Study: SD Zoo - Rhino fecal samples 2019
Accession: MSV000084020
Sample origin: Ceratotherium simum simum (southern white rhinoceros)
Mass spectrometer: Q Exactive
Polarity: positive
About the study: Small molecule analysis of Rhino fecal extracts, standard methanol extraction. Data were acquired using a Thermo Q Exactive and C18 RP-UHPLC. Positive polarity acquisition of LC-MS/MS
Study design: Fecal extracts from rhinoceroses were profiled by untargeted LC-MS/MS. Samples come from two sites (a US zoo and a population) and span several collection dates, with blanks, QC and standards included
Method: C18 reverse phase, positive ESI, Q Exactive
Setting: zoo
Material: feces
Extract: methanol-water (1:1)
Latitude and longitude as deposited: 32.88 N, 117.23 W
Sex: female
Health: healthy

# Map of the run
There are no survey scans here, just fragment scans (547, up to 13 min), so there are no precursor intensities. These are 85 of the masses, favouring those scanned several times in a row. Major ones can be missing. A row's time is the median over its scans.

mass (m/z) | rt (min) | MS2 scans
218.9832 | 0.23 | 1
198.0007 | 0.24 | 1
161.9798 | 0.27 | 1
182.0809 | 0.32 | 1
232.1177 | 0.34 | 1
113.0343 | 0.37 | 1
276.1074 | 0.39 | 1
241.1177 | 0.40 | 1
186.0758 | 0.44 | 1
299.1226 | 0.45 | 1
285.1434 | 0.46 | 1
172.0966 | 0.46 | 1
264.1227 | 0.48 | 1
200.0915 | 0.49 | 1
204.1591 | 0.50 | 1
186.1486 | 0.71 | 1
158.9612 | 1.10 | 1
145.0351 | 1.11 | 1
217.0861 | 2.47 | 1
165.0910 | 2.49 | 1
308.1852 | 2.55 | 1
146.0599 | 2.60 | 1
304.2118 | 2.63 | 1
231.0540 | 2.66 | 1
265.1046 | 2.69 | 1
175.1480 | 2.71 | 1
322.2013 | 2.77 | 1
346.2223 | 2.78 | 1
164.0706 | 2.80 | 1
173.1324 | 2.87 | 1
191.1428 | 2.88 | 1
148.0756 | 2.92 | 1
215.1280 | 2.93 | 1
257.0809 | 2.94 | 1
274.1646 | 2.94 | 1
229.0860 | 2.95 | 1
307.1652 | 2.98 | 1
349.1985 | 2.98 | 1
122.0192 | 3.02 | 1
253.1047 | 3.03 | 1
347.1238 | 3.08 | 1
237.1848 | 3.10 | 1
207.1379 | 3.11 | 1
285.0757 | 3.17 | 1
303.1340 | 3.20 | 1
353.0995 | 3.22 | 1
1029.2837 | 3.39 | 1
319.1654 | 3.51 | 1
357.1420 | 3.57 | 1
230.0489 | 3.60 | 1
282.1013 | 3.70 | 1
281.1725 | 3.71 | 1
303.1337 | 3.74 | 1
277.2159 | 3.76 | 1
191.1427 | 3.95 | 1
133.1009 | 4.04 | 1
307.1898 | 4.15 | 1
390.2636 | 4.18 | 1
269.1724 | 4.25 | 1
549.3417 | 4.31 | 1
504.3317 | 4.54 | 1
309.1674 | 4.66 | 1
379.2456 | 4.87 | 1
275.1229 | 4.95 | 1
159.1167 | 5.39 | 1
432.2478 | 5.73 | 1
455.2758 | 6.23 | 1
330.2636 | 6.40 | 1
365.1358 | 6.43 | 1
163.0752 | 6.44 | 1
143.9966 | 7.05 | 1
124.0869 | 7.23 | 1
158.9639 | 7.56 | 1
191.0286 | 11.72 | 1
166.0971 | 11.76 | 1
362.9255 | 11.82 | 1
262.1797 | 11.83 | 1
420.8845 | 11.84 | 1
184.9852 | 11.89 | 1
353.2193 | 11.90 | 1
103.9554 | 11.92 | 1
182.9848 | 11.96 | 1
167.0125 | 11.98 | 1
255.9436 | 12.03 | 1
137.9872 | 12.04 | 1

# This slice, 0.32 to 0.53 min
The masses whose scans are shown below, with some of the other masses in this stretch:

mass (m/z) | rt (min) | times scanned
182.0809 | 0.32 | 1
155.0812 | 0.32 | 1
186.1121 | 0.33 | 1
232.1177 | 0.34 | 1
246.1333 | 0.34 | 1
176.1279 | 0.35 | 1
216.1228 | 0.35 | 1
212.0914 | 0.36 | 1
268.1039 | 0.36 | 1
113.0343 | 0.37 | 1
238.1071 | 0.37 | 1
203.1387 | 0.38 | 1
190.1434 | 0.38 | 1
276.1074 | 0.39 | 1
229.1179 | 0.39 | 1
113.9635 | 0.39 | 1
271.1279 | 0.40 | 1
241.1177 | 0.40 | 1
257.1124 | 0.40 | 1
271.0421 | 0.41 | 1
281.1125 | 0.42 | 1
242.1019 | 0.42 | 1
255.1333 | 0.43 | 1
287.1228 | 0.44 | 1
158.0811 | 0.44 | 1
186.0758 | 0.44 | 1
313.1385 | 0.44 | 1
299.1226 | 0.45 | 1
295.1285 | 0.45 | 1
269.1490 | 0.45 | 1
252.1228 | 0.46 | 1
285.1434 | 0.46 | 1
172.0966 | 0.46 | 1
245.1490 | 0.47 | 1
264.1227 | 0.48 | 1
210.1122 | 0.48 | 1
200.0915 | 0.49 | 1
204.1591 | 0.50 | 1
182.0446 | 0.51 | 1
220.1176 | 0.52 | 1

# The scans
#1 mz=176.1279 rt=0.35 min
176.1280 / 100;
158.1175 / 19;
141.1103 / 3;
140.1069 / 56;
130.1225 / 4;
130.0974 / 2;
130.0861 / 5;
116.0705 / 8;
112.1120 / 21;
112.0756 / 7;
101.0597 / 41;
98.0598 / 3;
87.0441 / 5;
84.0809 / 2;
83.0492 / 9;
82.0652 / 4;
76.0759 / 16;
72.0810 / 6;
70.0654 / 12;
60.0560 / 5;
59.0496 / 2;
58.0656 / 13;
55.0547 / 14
[M+H]+ of C8H17NO3; best candidate, uncertain: 5-(2-hydroxypropylamino)pentanoic acid, CC(O)CNCCCCC(=O)O.
Fragment ions:
  55.0547 C4H7+
  58.0656 C3H8N+
  59.0496 C3H7O+
  70.0654 C4H8N+
  72.0810 C4H10N+
  76.0759 C3H10NO+
  82.0652 C5H8N+
  83.0492 C5H7O+
  84.0809 C5H10N+ (loss of C3H8O3)
  87.0441 C4H7O2+ (loss of C4H11NO)
  98.0598 C5H8NO+
  101.0597 C5H9O2+ (loss of C3H9NO)
  112.0756 C6H10NO+
  112.1120 C7H14N+ (loss of CH2O2 + H2O)
  116.0705 C5H10NO2+ (loss of C3H8O)
  130.0861 C6H12NO2+ (loss of C2H6O)
  130.1225 C7H16NO+ (loss of CH2O2)
  140.1069 C8H14NO+ (loss of 2 H2O)
  158.1175 C8H16NO2+ (loss of H2O)
  176.1280 precursor
Candidates for C8H17NO3 [M+H]+, with the chance of each:
  5-(2-hydroxypropylamino)pentanoic acid, CC(O)CNCCCCC(=O)O (0.62)
  5-(3-hydroxypropylamino)pentanoic acid, O=C(O)CCCCNCCCO (0.09)
  something else (0.29)

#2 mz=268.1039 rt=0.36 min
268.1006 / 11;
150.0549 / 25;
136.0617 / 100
[M+H]+ of C10H13N5O4, probably Adenosine, Nc1ncnc2c1ncn2C1OC(CO)C(O)C1O.
Fragment ions:
  136.0617 C5H6N5+ protonated adenine
  150.0549 C8H8NO2+
Candidates for C10H13N5O4 [M+H]+, with the chance of each:
  Adenosine, Nc1ncnc2c1ncn2C1OC(CO)C(O)C1O (0.76)
  something else (0.24)

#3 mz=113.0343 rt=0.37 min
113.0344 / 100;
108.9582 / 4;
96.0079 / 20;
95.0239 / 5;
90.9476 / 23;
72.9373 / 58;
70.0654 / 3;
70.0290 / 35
[M+H]+ of C4H4N2O2, probably Uracil, O=c1cc[nH]c(=O)[nH]1.

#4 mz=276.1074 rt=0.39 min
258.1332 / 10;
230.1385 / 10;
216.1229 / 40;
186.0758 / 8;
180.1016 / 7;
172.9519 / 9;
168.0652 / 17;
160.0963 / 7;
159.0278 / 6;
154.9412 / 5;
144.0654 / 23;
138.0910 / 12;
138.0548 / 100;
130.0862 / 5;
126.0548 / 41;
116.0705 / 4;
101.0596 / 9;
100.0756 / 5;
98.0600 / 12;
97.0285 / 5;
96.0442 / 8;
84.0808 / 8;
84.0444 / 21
[M+H-H2O]+ of C11H19NO8; best candidate, uncertain: N-Acetylmuramic Acid, CC(=O)NC1C(O)OC(CO)C(O)C1OC(C)C(=O)O.
Fragment ions:
  84.0444 C4H6NO+
  84.0808 C5H10N+
  96.0442 C5H6NO+
  97.0285 C5H5O2+
  98.0600 C5H8NO+
  100.0756 C5H10NO+
  101.0596 C5H9O2+
  116.0705 C5H10NO2+
  126.0548 C6H8NO2+
  130.0862 C6H12NO2+
  138.0548 C7H8NO2+
  138.0910 C8H12NO+
  144.0654 C6H10NO3+
  159.0278 C6H7O5+
  160.0963 C7H14NO3+
  168.0652 C8H10NO3+
  180.1016 C10H14NO2+ (loss of CH4O5)
  186.0758 C8H12NO4+ (loss of C3H6O3)
Candidates, with the chance of each:
  N-Acetylmuramic Acid, CC(=O)NC1C(O)OC(CO)C(O)C1OC(C)C(=O)O as [M+H-H2O]+ (0.69)
  CC(O)=NC1C2OCC(O2)C(O)C1OC(C)C(=O)O as [M+H]+ (0.17)
  something else (0.14)

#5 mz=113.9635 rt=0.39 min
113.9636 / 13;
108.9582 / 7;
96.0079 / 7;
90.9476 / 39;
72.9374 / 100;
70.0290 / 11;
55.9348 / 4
Probably not a sample metabolite as such: iron adduct ion, FeC2H4NO+.

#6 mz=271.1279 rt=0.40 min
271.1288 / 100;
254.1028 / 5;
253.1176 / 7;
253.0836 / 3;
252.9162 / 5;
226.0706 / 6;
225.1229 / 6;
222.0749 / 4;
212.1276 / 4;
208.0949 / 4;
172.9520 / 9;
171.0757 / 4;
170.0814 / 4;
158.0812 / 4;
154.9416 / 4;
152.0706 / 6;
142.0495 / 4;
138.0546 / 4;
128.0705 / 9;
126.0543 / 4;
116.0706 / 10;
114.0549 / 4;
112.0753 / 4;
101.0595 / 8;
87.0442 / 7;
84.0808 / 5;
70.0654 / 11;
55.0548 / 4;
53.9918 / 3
Tentative composition C12H19N2O5+. This scan alone may not settle the call.
Fragment ions:
  55.0548 C4H7+
  70.0654 C4H8N+
  84.0808 C5H10N+
  87.0442 C4H7O2+
  101.0595 C5H9O2+
  112.0753 C6H10NO+
  114.0549 C5H8NO2+
  116.0706 C5H10NO2+
  126.0543 C6H8NO2+
  128.0705 C6H10NO2+
  138.0546 C7H8NO2+
  142.0495 C6H8NO3+
  152.0706 C8H10NO2+
  158.0812 C7H12NO3+
  170.0814 C8H12NO3+
  171.0757 C7H11N2O3+
  212.1276 C11H18NO3+ (loss of CHNO2)
  225.1229 C11H17N2O3+ (loss of CH2O2)
  226.0706 C10H12NO5+ (loss of C2H7N)
  253.1176 C12H17N2O4+ (loss of H2O)
  254.1028 C12H16NO5+ (loss of NH3)
  271.1288 precursor

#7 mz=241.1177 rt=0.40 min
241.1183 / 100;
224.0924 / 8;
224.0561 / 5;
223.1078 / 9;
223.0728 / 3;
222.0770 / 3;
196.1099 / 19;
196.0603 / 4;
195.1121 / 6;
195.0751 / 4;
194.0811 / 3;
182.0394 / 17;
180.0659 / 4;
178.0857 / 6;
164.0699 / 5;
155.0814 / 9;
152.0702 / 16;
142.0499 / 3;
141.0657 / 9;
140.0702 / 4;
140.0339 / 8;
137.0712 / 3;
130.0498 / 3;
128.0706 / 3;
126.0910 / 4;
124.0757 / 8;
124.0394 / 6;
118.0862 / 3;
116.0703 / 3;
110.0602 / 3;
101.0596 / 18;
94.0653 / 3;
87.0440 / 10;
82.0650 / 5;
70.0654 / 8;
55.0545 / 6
Ion formula C11H17N2O4+; adduct and structure open.
Fragment ions:
  55.0545 C4H7+
  70.0654 C4H8N+
  82.0650 C5H8N+
  87.0440 C4H7O2+
  94.0653 C6H8N+
  101.0596 C5H9O2+
  110.0602 C6H8NO+
  116.0703 C5H10NO2+
  118.0862 C5H12NO2+
  124.0394 C6H6NO2+
  124.0757 C7H10NO+
  126.0910 C7H12NO+
  128.0706 C6H10NO2+
  130.0498 C5H8NO3+
  137.0712 C7H9N2O+
  140.0339 C6H6NO3+
  140.0702 C7H10NO2+
  141.0657 C6H9N2O2+
  142.0499 C6H8NO3+ (loss of C5H9NO)
  152.0702 C8H10NO2+ (loss of C3H7NO2)
  155.0814 C7H11N2O2+ (loss of C4H6O2)
  164.0699 C9H10NO2+ (loss of C2H7NO2)
  178.0857 C10H12NO2+ (loss of CH5NO2)
  180.0659 C9H10NO3+ (loss of C2H7NO)
  194.0811 C10H12NO3+ (loss of CH5NO)
  195.1121 C10H15N2O2+ (loss of CH2O2)
  196.0603 C9H10NO4+ (loss of C2H7N)
  223.1078 C11H15N2O3+ (loss of H2O)
  224.0924 C11H14NO4+ (loss of NH3)
  241.1183 precursor

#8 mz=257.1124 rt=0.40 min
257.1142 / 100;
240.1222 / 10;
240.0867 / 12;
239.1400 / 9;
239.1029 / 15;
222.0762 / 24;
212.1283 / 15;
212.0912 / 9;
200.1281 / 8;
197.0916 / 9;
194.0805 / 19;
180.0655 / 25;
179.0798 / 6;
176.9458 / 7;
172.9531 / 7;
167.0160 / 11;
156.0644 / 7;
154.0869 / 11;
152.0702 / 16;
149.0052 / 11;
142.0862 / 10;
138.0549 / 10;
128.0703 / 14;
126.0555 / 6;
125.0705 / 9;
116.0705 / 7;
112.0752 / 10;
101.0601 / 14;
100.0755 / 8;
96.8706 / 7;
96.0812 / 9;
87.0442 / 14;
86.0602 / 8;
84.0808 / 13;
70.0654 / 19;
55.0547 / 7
Tentative composition C11H17N2O5+.
Fragment ions:
  55.0547 C4H7+
  70.0654 C4H8N+
  84.0808 C5H10N+
  86.0602 C4H8NO+
  87.0442 C4H7O2+
  96.0812 C6H10N+
  100.0755 C5H10NO+
  101.0601 C5H9O2+
  112.0752 C6H10NO+
  116.0705 C5H10NO2+
  125.0705 C6H9N2O+
  126.0555 C6H8NO2+
  128.0703 C6H10NO2+
  138.0549 C7H8NO2+
  142.0862 C7H12NO2+
  152.0702 C8H10NO2+
  154.0869 C8H12NO2+
  180.0655 C9H10NO3+ (loss of C2H7NO2)
  194.0805 C10H12NO3+ (loss of CH5NO2)
  197.0916 C9H13N2O3+ (loss of C2H4O2)
  212.0912 C10H14NO4+ (loss of CH3NO)
  222.0762 C11H12NO4+ (loss of H2O + NH3)
  239.1029 C11H15N2O4+ (loss of H2O)
  240.0867 C11H14NO5+ (loss of NH3)
  257.1142 precursor

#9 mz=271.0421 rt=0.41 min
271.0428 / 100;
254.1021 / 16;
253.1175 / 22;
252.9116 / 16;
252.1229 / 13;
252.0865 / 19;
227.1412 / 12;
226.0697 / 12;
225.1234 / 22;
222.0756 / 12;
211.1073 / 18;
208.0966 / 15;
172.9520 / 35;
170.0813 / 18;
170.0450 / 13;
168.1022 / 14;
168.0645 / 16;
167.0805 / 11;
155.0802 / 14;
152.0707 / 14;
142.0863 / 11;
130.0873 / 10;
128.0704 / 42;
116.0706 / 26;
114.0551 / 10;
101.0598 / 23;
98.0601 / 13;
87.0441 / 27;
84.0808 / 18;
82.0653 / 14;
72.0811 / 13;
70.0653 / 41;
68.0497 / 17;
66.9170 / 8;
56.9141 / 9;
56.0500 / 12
Fragments with one fitting formula: 101.0598 C5H9O2+, 87.0441 C4H7O2+, 70.0653 C4H8N+, 68.0497 C4H6N+. Possible markers: 70.0653 (proline immonium).

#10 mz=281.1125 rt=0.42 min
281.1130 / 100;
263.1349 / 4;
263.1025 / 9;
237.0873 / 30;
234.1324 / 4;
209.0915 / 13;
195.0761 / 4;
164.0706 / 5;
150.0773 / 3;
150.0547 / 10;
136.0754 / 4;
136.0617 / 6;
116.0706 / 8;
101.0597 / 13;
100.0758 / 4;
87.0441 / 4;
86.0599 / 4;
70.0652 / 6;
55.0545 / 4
Formula only (level 4): ion C13H17N2O5+; adduct uncertain.
Fragment ions:
  55.0545 C4H7+
  70.0652 C4H8N+
  86.0599 C4H8NO+
  87.0441 C4H7O2+
  100.0758 C5H10NO+
  101.0597 C5H9O2+
  116.0706 C5H10NO2+
  136.0754 C8H10NO+
  150.0547 C8H8NO2+
  164.0706 C9H10NO2+
  195.0761 C9H11N2O3+ (loss of C4H6O2)
  209.0915 C10H13N2O3+ (loss of C3H4O2)
  237.0873 C11H13N2O4+ (loss of C2H4O)
  263.1025 C13H15N2O4+ (loss of H2O)
  281.1130 precursor

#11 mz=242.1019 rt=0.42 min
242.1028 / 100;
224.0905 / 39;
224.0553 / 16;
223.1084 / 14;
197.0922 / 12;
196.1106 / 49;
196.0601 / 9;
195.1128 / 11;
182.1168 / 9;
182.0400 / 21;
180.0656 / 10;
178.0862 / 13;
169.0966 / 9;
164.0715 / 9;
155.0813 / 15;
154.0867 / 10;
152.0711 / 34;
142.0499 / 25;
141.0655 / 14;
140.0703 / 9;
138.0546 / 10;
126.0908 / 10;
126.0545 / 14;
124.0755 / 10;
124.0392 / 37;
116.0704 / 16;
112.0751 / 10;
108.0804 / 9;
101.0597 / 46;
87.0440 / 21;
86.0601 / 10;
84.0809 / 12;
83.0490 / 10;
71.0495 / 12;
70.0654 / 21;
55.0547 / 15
Ion formula C11H16NO5+; adduct and structure open.
Fragment ions:
  55.0547 C4H7+
  70.0654 C4H8N+
  71.0495 C4H7O+
  83.0490 C5H7O+
  84.0809 C5H10N+
  86.0601 C4H8NO+
  87.0440 C4H7O2+
  101.0597 C5H9O2+
  108.0804 C7H10N+
  112.0751 C6H10NO+
  116.0704 C5H10NO2+
  124.0392 C6H6NO2+
  124.0755 C7H10NO+
  126.0545 C6H8NO2+
  126.0908 C7H12NO+
  138.0546 C7H8NO2+
  140.0703 C7H10NO2+
  142.0499 C6H8NO3+
  152.0711 C8H10NO2+ (loss of C3H6O3)
  154.0867 C8H12NO2+ (loss of C3H4O3)
  164.0715 C9H10NO2+ (loss of C2H6O3)
  178.0862 C10H12NO2+ (loss of CH2O2 + H2O)
  180.0656 C9H10NO3+ (loss of C2H6O2)
  196.0601 C9H10NO4+ (loss of C2H6O)
  242.1028 precursor

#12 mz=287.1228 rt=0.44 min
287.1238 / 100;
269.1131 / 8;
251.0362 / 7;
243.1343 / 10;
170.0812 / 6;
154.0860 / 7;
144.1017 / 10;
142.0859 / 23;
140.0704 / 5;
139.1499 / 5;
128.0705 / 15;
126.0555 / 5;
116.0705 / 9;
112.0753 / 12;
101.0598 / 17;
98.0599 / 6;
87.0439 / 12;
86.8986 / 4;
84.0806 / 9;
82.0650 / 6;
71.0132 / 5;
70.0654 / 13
Mass differences fit H2O to 269.1131, CO2 to 243.1343. Ranked ion formulas (unconfirmed): C12H19N2O6+, score 0.80. The first would be C12H18N2O6 as [M+H]+. Under C12H19N2O6+: fragment formulas: 269.1131 C12H17N2O5+, 243.1343 C11H19N2O4+, 170.0812 C8H12NO3+, 154.0860 C8H12NO2+, 144.1017 C7H14NO2+, 142.0859 C7H12NO2+, 140.0704 C7H10NO2+, 128.0705 C6H10NO2+, 126.0555 C6H8NO2+, 116.0705 C5H10NO2+, 112.0753 C6H10NO+, 101.0598 C5H9O2+, 98.0599 C5H8NO+, 87.0439 C4H7O2+, 84.0806 C5H10N+, 82.0650 C5H8N+, 71.0132 C3H3O2+, 70.0654 C4H8N+.

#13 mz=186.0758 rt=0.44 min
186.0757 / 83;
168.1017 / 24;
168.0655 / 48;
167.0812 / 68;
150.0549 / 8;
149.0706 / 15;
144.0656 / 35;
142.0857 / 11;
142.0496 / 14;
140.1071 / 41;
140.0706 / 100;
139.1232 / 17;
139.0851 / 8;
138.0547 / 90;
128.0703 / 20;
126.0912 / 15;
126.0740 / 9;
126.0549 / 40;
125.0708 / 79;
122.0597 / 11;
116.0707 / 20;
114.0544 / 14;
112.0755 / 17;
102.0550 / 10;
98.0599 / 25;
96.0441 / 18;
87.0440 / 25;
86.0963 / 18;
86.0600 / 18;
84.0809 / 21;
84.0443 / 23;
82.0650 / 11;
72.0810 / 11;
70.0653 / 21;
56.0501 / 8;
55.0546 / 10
Ion formula C8H12NO4+; adduct and structure open. This scan alone may not settle the call.
Fragment ions:
  55.0546 C4H7+
  56.0501 C3H6N+
  70.0653 C4H8N+
  72.0810 C4H10N+
  82.0650 C5H8N+
  84.0443 C4H6NO+
  84.0809 C5H10N+
  86.0600 C4H8NO+
  86.0963 C5H12N+ (loss of C3O4)
  87.0440 C4H7O2+ (loss of C4H5NO2)
  96.0441 C5H6NO+ (loss of C3H6O3)
  98.0599 C5H8NO+ (loss of C3H4O3)
  102.0550 C4H8NO2+ (loss of C4H4O2)
  112.0755 C6H10NO+ (loss of C2H2O3)
  114.0544 C5H8NO2+ (loss of C3H4O2)
  116.0707 C5H10NO2+ (loss of C3H2O2)
  122.0597 C7H8NO+ (loss of CH2O2 + H2O)
  126.0549 C6H8NO2+ (loss of C2H4O2)
  128.0703 C6H10NO2+ (loss of C2H2O2)
  138.0547 C7H8NO2+ (loss of CH4O2)
  140.0706 C7H10NO2+ (loss of CH2O2)
  142.0496 C6H8NO3+ (loss of C2H4O)
  142.0857 C7H12NO2+ (loss of CO2)
  144.0656 C6H10NO3+ (loss of C2H2O)
  150.0549 C8H8NO2+ (loss of 2 H2O)
  168.0655 C8H10NO3+ (loss of H2O)
  186.0757 precursor
Candidates, with the chance of each:
  N-acetylglucosamine, CC(=O)NC1C(O)OC(CO)C(O)C1O as [M+H-2H2O]+ (0.11)
  CC(=O)NC1C2OCC(O2)C(O)C1O as [M+H-H2O]+ (0.06)
  something else (0.83)

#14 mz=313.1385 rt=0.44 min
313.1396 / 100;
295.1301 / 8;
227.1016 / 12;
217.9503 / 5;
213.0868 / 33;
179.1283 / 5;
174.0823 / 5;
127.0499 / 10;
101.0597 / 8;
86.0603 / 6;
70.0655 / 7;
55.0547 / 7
Tentative composition C14H21N2O6+. This scan alone may not settle the call.
Fragment ions:
  55.0547 C4H7+
  70.0655 C4H8N+
  86.0603 C4H8NO+
  101.0597 C5H9O2+
  127.0499 C5H7N2O2+
  213.0868 C9H13N2O4+
  227.1016 C10H15N2O4+ (loss of C4H6O2)
  313.1396 precursor
Candidates for C14H20N2O6 [M+H]+, with the chance of each:
  CC(C)(C)OC(=O)N1CCCC1C(=O)ON1C(=O)CCC1=O (0.12)
  something else (0.88)

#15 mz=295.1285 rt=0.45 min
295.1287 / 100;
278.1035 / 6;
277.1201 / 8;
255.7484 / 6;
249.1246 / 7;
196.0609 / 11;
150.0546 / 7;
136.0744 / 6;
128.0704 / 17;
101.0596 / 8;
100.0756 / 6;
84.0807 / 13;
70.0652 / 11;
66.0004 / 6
Ion C14H19N2O5+, likely [M+H]+ of C14H18N2O5; structure open. Likely class: Carboxylic acids and derivatives.
Fragment ions:
  70.0652 C4H8N+
  84.0807 C5H10N+
  100.0756 C5H10NO+
  101.0596 C5H9O2+
  128.0704 C6H10NO2+
  150.0546 C8H8NO2+
  196.0609 C9H10NO4+ (loss of C5H9NO)
  295.1287 precursor
Candidates for C14H18N2O5 [M+H]+, with the chance of each:
  CC(C)C(NC(=O)C1Cc2cc(O)c(O)cc2N1)C(=O)O (in silico) (0.06)
  NC(Cc1ccc(O)c(O)c1)C(=O)N1CCCC1C(=O)O (0.05)
  something else (0.89)

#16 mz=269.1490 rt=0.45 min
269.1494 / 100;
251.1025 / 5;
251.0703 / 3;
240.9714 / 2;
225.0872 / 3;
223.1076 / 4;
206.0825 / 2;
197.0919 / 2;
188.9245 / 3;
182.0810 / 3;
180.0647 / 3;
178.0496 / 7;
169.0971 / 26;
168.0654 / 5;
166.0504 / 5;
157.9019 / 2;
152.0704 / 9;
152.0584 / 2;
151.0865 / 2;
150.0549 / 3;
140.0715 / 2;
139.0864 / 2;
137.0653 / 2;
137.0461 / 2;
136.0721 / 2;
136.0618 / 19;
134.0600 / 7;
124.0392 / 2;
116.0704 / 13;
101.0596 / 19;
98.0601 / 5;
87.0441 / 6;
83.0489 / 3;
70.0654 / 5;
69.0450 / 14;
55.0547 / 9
Tentative composition C13H21N2O4+. This ion alone may not settle the call.
Fragment ions:
  55.0547 C4H7+
  69.0450 C3H5N2+
  70.0654 C4H8N+
  83.0489 C5H7O+
  87.0441 C4H7O2+
  98.0601 C5H8NO+
  101.0596 C5H9O2+
  116.0704 C5H10NO2+
  124.0392 C6H6NO2+
  134.0600 C8H8NO+
  139.0864 C7H11N2O+
  140.0715 C7H10NO2+
  150.0549 C8H8NO2+
  151.0865 C8H11N2O+
  152.0704 C8H10NO2+
  166.0504 C8H8NO3+
  168.0654 C8H10NO3+
  169.0971 C8H13N2O2+
  180.0647 C9H10NO3+ (loss of C4H11NO)
  182.0810 C9H12NO3+ (loss of C4H9NO)
  197.0919 C9H13N2O3+ (loss of C4H8O)
  223.1076 C11H15N2O3+ (loss of C2H6O)
  225.0872 C10H13N2O4+ (loss of C3H8)
  269.1494 precursor

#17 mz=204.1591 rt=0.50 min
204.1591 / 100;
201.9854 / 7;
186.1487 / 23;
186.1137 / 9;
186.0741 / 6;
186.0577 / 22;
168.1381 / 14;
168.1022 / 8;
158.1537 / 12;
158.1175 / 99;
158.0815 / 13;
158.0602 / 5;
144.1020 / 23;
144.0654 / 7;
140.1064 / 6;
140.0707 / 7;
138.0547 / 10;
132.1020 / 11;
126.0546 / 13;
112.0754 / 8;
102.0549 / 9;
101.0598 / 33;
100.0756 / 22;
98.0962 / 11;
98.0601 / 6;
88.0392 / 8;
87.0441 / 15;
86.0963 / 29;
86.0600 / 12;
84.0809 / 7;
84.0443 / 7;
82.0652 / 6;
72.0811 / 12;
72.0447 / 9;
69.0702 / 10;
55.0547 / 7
Ion C10H22NO3+, likely [M+H]+ of C10H21NO3; structure open.
Fragment ions:
  55.0547 C4H7+
  69.0702 C5H9+
  72.0447 C3H6NO+
  72.0811 C4H10N+
  82.0652 C5H8N+
  84.0443 C4H6NO+
  84.0809 C5H10N+
  86.0600 C4H8NO+
  86.0963 C5H12N+
  87.0441 C4H7O2+
  88.0392 C3H6NO2+
  98.0601 C5H8NO+
  98.0962 C6H12N+
  100.0756 C5H10NO+
  101.0598 C5H9O2+
  102.0549 C4H8NO2+
  112.0754 C6H10NO+
  132.1020 C6H14NO2+ (loss of C4H8O)
  140.1064 C8H14NO+
  144.1020 C7H14NO2+ (loss of C3H8O)
  158.1175 C8H16NO2+ (loss of C2H6O)
  158.1537 C9H20NO+ (loss of CH2O2)
  168.1381 C10H18NO+ (loss of 2 H2O)
  186.1487 C10H20NO2+ (loss of H2O)
  204.1591 precursor

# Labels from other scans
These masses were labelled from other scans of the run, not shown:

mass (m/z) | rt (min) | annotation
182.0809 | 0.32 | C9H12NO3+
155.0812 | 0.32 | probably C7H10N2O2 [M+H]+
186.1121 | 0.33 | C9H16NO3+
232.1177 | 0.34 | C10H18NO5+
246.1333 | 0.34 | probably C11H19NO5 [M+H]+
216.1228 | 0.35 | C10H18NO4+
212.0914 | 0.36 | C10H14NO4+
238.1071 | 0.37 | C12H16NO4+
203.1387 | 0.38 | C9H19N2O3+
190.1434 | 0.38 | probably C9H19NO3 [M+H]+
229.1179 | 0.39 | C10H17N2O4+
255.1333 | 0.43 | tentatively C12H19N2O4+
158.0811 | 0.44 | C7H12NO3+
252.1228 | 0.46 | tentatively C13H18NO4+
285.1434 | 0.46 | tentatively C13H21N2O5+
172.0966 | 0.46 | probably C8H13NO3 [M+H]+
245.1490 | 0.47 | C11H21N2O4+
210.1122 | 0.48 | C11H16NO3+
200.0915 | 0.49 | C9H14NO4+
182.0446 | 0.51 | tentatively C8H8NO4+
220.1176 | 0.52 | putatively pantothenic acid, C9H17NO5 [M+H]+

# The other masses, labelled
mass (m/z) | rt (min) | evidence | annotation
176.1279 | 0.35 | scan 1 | tentatively 5-(2-hydroxypropylamino)pentanoic acid, C8H17NO3 [M+H]+
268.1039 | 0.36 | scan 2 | likely Adenosine, C10H13N5O4 [M+H]+
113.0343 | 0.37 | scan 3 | likely Uracil, C4H4N2O2 [M+H]+
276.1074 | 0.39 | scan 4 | tentatively N-Acetylmuramic Acid, C11H19NO8 [M+H-H2O]+
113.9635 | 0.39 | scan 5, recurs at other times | probably an iron adduct ion (perhaps background, or a peak's tail)
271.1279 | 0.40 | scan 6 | tentatively C12H19N2O5+
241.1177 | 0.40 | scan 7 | C11H17N2O4+
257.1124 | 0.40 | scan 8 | tentatively C11H17N2O5+
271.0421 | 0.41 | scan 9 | unlabelled
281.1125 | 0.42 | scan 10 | C13H17N2O5+
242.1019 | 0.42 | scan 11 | C11H16NO5+
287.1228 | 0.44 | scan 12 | unlabelled
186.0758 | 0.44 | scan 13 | probably C8H12NO4+
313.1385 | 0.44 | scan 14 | tentatively C14H21N2O6+
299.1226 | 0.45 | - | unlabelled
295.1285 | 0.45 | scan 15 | probably C14H18N2O5 [M+H]+
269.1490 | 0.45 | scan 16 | tentatively C13H21N2O4+
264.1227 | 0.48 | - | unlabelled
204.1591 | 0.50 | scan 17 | probably C10H21NO3 [M+H]+